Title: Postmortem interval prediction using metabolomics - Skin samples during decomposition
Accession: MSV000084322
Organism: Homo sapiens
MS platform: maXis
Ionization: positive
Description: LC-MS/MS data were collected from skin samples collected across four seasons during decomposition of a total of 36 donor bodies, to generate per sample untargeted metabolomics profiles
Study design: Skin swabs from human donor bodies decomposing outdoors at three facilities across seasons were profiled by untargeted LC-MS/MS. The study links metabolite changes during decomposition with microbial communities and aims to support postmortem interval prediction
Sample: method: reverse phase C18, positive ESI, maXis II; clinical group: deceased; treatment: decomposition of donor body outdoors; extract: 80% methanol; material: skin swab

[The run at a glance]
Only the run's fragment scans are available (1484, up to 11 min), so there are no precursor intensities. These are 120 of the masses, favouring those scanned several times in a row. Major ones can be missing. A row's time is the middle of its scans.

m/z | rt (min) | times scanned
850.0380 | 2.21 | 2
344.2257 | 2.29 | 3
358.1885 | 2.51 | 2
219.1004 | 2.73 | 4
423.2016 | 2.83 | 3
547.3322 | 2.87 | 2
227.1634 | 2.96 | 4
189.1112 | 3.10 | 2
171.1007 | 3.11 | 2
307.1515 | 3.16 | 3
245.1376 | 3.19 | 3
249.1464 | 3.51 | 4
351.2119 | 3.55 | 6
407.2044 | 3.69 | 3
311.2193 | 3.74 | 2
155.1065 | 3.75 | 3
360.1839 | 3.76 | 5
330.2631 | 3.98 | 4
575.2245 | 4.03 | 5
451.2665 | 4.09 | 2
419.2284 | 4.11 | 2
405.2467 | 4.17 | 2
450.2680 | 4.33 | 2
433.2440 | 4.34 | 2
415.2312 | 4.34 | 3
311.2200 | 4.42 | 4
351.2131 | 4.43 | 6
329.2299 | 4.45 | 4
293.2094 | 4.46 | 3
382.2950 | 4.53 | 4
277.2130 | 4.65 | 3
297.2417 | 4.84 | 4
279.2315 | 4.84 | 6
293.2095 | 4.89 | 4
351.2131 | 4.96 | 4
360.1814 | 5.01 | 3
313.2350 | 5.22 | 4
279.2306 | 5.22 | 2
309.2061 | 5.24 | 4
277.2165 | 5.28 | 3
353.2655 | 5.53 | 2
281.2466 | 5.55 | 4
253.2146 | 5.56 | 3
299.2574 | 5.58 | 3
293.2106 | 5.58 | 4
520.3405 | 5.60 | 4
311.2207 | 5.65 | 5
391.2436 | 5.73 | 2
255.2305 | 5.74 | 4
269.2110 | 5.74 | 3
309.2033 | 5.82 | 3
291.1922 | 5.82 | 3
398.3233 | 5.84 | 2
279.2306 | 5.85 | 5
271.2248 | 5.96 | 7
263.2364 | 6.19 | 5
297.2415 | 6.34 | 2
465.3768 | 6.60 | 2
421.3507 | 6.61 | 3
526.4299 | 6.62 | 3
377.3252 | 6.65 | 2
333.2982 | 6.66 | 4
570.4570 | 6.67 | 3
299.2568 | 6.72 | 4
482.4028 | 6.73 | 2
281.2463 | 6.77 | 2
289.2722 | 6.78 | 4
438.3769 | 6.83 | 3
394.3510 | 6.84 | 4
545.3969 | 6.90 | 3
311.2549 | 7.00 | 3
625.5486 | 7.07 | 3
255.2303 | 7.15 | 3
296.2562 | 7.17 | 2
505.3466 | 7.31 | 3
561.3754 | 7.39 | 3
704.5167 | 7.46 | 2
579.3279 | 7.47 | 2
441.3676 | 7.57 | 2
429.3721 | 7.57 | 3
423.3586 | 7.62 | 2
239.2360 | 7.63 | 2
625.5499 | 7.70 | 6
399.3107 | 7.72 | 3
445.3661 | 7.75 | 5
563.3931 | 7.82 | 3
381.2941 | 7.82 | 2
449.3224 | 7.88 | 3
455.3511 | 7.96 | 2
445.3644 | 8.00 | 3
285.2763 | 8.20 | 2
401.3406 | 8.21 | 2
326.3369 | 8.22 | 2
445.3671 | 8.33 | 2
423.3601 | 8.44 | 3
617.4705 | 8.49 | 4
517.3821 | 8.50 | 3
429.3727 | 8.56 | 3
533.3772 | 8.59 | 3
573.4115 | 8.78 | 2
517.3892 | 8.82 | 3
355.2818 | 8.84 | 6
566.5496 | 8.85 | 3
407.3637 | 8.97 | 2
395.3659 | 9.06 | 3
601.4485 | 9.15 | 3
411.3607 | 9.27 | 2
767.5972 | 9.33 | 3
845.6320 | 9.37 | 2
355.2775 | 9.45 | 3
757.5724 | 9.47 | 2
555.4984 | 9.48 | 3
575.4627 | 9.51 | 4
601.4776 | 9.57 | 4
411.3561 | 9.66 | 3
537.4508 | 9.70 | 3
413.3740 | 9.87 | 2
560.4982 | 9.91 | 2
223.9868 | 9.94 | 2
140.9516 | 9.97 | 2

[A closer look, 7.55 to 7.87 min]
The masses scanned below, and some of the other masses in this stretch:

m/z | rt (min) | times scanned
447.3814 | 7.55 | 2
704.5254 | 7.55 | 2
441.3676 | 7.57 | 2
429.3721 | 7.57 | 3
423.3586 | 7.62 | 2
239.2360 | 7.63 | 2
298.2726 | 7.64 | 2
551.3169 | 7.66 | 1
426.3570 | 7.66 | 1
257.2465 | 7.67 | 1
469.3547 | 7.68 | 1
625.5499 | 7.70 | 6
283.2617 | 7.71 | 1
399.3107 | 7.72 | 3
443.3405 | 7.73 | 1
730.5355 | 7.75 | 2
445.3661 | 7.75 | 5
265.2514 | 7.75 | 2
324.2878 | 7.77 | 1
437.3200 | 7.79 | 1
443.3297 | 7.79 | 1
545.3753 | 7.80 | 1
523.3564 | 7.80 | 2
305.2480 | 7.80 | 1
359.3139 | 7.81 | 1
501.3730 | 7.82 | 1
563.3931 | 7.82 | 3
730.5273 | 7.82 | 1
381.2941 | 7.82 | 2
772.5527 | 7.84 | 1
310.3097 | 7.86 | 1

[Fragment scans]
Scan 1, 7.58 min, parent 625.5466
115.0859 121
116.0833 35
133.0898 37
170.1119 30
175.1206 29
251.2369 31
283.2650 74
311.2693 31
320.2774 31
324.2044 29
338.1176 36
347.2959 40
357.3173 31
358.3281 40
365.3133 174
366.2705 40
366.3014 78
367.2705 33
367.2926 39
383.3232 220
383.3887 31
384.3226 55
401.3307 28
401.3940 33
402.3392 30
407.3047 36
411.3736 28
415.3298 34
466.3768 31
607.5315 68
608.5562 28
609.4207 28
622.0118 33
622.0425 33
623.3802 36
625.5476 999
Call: Tentative composition C37H73N2O5+.
Candidates for C37H72N2O5 [M+H]+, with the chance of each:
  Ornithine-containing lipid, CC(C)CCCCCCCCCCCC(=O)OC(CCCCCCCCCCCC(C)C)CC(=O)NC(CCCN)C(=O)O: 0.20
  NAOrn 15:0/17:0, CCCCCCCCCCCCCCC(=O)OC(CCCCCCCC)CCCCCCCC(=O)NC(CCCN)C(=O)O: 0.03
  something else: 0.77
Peak formulas, by exact mass:
  m/z 115.0859 C5H11N2O+
  m/z 251.2369 C17H31O+
  m/z 283.2650 C18H35O2+
  m/z 311.2693 C18H35N2O2+
  m/z 320.2774 C17H38NO4+
  m/z 358.3281 C21H44NO3+
  m/z 365.3133 C22H41N2O2+
  m/z 366.3014 C22H40NO3+
  m/z 367.2926 C21H39N2O3+
  m/z 383.3232 C22H43N2O3+
  m/z 383.3887 C25H51O2+
  m/z 401.3307 C23H45O5+
  m/z 625.5476 precursor

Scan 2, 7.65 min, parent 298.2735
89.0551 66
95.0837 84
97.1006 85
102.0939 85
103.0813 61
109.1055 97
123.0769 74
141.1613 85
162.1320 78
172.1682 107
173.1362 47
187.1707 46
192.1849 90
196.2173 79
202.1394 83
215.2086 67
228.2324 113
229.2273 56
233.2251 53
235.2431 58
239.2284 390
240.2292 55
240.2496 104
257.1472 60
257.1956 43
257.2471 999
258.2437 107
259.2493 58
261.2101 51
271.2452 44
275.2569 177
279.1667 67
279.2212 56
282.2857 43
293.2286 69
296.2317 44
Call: Tentative composition C18H36NO2+.
Peak formulas, by exact mass:
  m/z 97.1006 C7H13+
  m/z 172.1682 C10H22NO+
  m/z 187.1707 C11H23O2+
  m/z 228.2324 C14H30NO+
  m/z 233.2251 C17H29+
  m/z 235.2431 C17H31+
  m/z 257.2471 C16H33O2+
  m/z 258.2437 C15H32NO2+

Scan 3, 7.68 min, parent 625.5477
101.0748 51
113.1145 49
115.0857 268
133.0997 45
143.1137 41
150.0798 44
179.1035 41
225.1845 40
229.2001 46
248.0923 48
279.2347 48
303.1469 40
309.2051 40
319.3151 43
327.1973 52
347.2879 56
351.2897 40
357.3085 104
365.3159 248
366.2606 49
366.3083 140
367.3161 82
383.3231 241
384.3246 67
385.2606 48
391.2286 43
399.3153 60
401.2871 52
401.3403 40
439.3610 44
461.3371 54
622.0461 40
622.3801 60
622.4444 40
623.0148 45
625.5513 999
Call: Likely formula C37H72N2O5 ([M+H]+, ion C37H73N2O5+).
Candidates for C37H72N2O5 [M+H]+, with the chance of each:
  Ornithine-containing lipid, CC(C)CCCCCCCCCCCC(=O)OC(CCCCCCCCCCCC(C)C)CC(=O)NC(CCCN)C(=O)O: 0.19
  NAOrn 15:0/17:0, CCCCCCCCCCCCCCC(=O)OC(CCCCCCCC)CCCCCCCC(=O)NC(CCCN)C(=O)O: 0.04
  something else: 0.77
Peak formulas, by exact mass:
  m/z 115.0857 C5H11N2O+
  m/z 133.0997 C10H13+
  m/z 179.1035 C6H15N2O4+
  m/z 225.1845 C14H25O2+
  m/z 279.2347 C18H31O2+
  m/z 309.2051 C18H29O4+
  m/z 347.2879 C18H39N2O4+
  m/z 351.2897 C22H39O3+
  m/z 357.3085 C20H41N2O3+
  m/z 365.3159 C22H41N2O2+
  m/z 383.3231 C22H43N2O3+
  m/z 401.3403 C22H45N2O4+
  m/z 625.5513 precursor

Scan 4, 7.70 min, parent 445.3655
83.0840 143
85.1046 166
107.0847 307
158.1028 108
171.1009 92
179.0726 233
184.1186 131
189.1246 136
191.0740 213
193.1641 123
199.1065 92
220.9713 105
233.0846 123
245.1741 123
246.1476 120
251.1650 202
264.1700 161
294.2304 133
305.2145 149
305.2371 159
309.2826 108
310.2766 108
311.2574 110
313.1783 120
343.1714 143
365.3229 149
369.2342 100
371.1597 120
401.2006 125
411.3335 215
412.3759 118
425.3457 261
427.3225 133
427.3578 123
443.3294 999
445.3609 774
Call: Neutral losses: H2O to 427.3578. Small ions: 83.0840 C6H11+.

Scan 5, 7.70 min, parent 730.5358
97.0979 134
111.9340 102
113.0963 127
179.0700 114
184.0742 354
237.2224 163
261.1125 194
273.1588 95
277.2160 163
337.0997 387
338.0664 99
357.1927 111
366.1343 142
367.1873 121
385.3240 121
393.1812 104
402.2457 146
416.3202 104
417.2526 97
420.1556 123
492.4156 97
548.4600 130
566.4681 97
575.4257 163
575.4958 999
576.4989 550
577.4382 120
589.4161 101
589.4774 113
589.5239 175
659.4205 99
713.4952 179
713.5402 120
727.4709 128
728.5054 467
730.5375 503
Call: Tentative composition C40H77NO8P+. Class: Glycerophospholipids.
Peak formulas, by exact mass:
  m/z 113.0963 C7H13O+
  m/z 179.0700 C10H11O3+
  m/z 237.2224 C16H29O+
  m/z 273.1588 C14H26O3P+
  m/z 277.2160 C18H29O2+
  m/z 492.4156 C27H59NO4P+
  m/z 576.4989 C36H66NO4+
  m/z 589.5239 C38H69O4+
  m/z 730.5375 precursor

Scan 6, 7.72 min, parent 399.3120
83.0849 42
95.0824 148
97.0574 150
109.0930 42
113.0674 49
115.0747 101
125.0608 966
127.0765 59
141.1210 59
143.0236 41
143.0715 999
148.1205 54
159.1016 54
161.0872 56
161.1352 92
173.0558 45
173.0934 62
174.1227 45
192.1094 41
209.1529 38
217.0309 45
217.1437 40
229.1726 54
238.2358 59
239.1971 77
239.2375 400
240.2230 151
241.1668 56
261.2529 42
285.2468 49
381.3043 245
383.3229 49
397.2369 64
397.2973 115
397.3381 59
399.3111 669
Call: Likely formula C23H42O5 ([M+H]+, ion C23H43O5+).
Peak formulas, by exact mass:
  m/z 83.0849 C6H11+
  m/z 115.0747 C6H11O2+
  m/z 125.0608 C7H9O2+
  m/z 127.0765 C7H11O2+
  m/z 143.0715 C7H11O3+
  m/z 159.1016 C8H15O3+
  m/z 239.2375 C16H31O+
  m/z 381.3043 C23H41O4+
  m/z 399.3111 precursor

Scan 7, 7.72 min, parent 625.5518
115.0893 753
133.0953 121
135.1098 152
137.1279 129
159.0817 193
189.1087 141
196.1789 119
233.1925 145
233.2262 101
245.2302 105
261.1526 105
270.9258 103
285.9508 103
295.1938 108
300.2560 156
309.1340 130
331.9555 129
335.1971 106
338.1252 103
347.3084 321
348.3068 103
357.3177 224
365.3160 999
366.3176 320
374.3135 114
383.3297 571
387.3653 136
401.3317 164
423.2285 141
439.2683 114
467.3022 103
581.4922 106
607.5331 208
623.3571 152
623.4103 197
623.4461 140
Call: Tentatively NAOrn 15:0/17:0, CCCCCCCCCCCCCCC(=O)OC(CCCCCCCC)CCCCCCCC(=O)NC(CCCN)C(=O)O or a related isomer (C37H72N2O5, [M+H]+).

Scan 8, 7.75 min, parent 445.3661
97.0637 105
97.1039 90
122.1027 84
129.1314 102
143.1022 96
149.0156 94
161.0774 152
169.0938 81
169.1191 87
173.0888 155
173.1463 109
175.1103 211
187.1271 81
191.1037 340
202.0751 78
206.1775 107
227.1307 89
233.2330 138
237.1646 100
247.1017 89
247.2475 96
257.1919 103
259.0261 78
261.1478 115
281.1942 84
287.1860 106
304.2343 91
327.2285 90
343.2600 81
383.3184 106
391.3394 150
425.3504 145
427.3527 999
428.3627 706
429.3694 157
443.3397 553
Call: Tentative composition C29H49O3+.
Peak formulas, by exact mass:
  m/z 97.0637 C6H9O+
  m/z 175.1103 C12H15O+
  m/z 237.1646 C18H21+
  m/z 257.1919 C18H25O+
  m/z 261.1478 C16H21O3+
  m/z 343.2600 C23H35O2+
  m/z 391.3394 C29H43+
  m/z 427.3527 C29H47O2+

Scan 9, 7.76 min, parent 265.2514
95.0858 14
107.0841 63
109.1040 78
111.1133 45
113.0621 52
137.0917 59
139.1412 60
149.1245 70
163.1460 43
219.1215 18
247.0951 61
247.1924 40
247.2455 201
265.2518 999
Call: Composition C18H33O+; not identified further. A better scan would help confirm this.

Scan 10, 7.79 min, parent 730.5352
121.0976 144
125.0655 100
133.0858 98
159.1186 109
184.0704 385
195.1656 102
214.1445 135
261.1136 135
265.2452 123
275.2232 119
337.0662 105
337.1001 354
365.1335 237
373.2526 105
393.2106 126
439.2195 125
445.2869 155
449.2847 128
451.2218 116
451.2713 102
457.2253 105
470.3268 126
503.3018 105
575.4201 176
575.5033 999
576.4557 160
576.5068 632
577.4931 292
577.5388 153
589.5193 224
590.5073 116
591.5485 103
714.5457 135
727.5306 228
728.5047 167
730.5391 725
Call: Tentative composition C40H77NO8P+.
Peak formulas, by exact mass:
  m/z 159.1186 C12H15+
  m/z 214.1445 C11H20NO3+
  m/z 261.1136 C15H17O4+
  m/z 275.2232 C15H31O4+
  m/z 470.3268 C22H49NO7P+
  m/z 575.5033 C37H67O4+
  m/z 576.5068 C33H71NO4P+
  m/z 577.4931 C33H70O5P+
  m/z 577.5388 C34H74O4P+
  m/z 589.5193 C38H69O4+
  m/z 730.5391 precursor

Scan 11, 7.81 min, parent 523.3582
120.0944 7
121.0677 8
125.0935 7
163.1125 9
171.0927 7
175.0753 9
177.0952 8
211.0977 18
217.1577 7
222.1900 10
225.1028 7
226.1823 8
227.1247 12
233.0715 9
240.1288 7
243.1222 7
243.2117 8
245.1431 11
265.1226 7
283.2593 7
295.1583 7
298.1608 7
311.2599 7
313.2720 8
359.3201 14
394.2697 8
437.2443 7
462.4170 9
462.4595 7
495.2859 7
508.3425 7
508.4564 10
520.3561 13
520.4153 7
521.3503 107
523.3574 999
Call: Composition C28H52NaO7+; not identified further. This ion alone may not settle the call.

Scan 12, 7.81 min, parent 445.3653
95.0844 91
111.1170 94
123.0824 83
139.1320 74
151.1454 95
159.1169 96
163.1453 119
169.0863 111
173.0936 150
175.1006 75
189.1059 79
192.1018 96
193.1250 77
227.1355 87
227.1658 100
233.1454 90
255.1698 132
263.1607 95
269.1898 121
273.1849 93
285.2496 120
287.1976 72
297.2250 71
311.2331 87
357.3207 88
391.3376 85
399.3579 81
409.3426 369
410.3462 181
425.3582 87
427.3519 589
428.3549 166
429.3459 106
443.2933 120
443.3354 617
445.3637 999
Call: Tentative composition C29H49O3+. A better scan would help confirm this.

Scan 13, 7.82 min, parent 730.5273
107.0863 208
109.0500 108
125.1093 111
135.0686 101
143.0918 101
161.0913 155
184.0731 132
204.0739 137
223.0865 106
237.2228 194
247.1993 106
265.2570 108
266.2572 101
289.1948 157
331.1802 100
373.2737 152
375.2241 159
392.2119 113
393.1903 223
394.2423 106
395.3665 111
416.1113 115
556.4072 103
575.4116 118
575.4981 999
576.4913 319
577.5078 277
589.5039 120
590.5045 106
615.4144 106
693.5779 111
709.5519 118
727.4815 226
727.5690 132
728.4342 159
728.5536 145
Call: Tentative composition C40H77NO8P+. A better scan would help confirm this.
Peak formulas, by exact mass:
  m/z 107.0863 C8H11+
  m/z 109.0500 C3H9O4+
  m/z 184.0731 C5H15NO4P+
  m/z 237.2228 C16H29O+
  m/z 373.2737 C24H37O3+
  m/z 395.3665 C29H47+
  m/z 556.4072 C31H59NO5P+
  m/z 575.4116 C31H60O7P+

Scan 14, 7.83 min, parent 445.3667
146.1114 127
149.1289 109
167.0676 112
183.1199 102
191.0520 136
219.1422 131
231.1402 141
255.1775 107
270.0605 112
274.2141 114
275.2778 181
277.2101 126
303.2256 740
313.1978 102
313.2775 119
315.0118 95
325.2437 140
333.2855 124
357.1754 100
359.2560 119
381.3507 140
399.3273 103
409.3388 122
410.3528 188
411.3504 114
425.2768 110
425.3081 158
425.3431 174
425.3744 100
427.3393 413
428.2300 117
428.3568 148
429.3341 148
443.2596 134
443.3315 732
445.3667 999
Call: Tentative composition C29H49O3+. A better scan would help confirm this. Much of the strong signal is not assigned to this ion.

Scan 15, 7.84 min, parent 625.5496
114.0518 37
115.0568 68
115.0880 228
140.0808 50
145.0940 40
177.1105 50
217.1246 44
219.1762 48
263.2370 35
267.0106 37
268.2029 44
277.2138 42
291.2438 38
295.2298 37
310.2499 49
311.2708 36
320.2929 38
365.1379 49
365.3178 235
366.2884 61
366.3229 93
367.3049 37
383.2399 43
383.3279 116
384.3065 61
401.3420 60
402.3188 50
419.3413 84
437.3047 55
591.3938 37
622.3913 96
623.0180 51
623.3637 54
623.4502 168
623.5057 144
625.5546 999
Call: Tentative composition C37H73N2O5+.
Candidates for C37H72N2O5 [M+H]+, with the chance of each:
  Ornithine-containing lipid, CC(C)CCCCCCCCCCCC(=O)OC(CCCCCCCCCCCC(C)C)CC(=O)NC(CCCN)C(=O)O: 0.14
  something else: 0.86
Peak formulas, by exact mass:
  m/z 115.0880 C5H11N2O+
  m/z 217.1246 C14H17O2+
  m/z 219.1762 C15H23O+
  m/z 263.2370 C18H31O+
  m/z 291.2438 C18H31N2O+
  m/z 320.2929 C21H38NO+
  m/z 365.3178 C22H41N2O2+
  m/z 383.3279 C22H43N2O3+
  m/z 401.3420 C22H45N2O4+
  m/z 402.3188 C22H44NO5+
  m/z 625.5546 precursor

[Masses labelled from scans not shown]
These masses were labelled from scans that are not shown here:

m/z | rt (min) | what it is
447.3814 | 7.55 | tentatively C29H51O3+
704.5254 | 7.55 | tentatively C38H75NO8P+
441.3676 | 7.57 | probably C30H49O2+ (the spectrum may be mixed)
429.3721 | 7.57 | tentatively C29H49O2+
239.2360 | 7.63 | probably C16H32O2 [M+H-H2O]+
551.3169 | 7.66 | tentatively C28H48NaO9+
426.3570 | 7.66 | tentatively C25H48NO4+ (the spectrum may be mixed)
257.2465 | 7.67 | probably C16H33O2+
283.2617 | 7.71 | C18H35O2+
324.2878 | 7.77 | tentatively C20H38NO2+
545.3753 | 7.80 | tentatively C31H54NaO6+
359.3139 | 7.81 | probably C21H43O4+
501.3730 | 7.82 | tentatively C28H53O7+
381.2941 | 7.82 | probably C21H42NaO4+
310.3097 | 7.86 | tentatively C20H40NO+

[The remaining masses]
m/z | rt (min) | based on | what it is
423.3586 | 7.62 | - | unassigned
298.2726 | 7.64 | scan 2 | tentatively C18H36NO2+
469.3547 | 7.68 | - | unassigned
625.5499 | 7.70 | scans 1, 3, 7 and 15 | tentatively NAOrn 15:0/17:0 or an isomer, C37H72N2O5 [M+H]+
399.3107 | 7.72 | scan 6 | probably C23H42O5 [M+H]+
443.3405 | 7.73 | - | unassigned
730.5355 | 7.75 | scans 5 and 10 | tentatively C40H77NO8P+
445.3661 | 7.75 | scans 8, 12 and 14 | tentatively C29H49O3+
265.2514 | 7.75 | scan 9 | probably C18H33O+
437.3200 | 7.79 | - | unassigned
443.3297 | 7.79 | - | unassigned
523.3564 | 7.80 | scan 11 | probably C28H52NaO7+
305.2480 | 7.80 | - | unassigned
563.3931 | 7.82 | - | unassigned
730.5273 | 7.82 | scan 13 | tentatively C40H77NO8P+
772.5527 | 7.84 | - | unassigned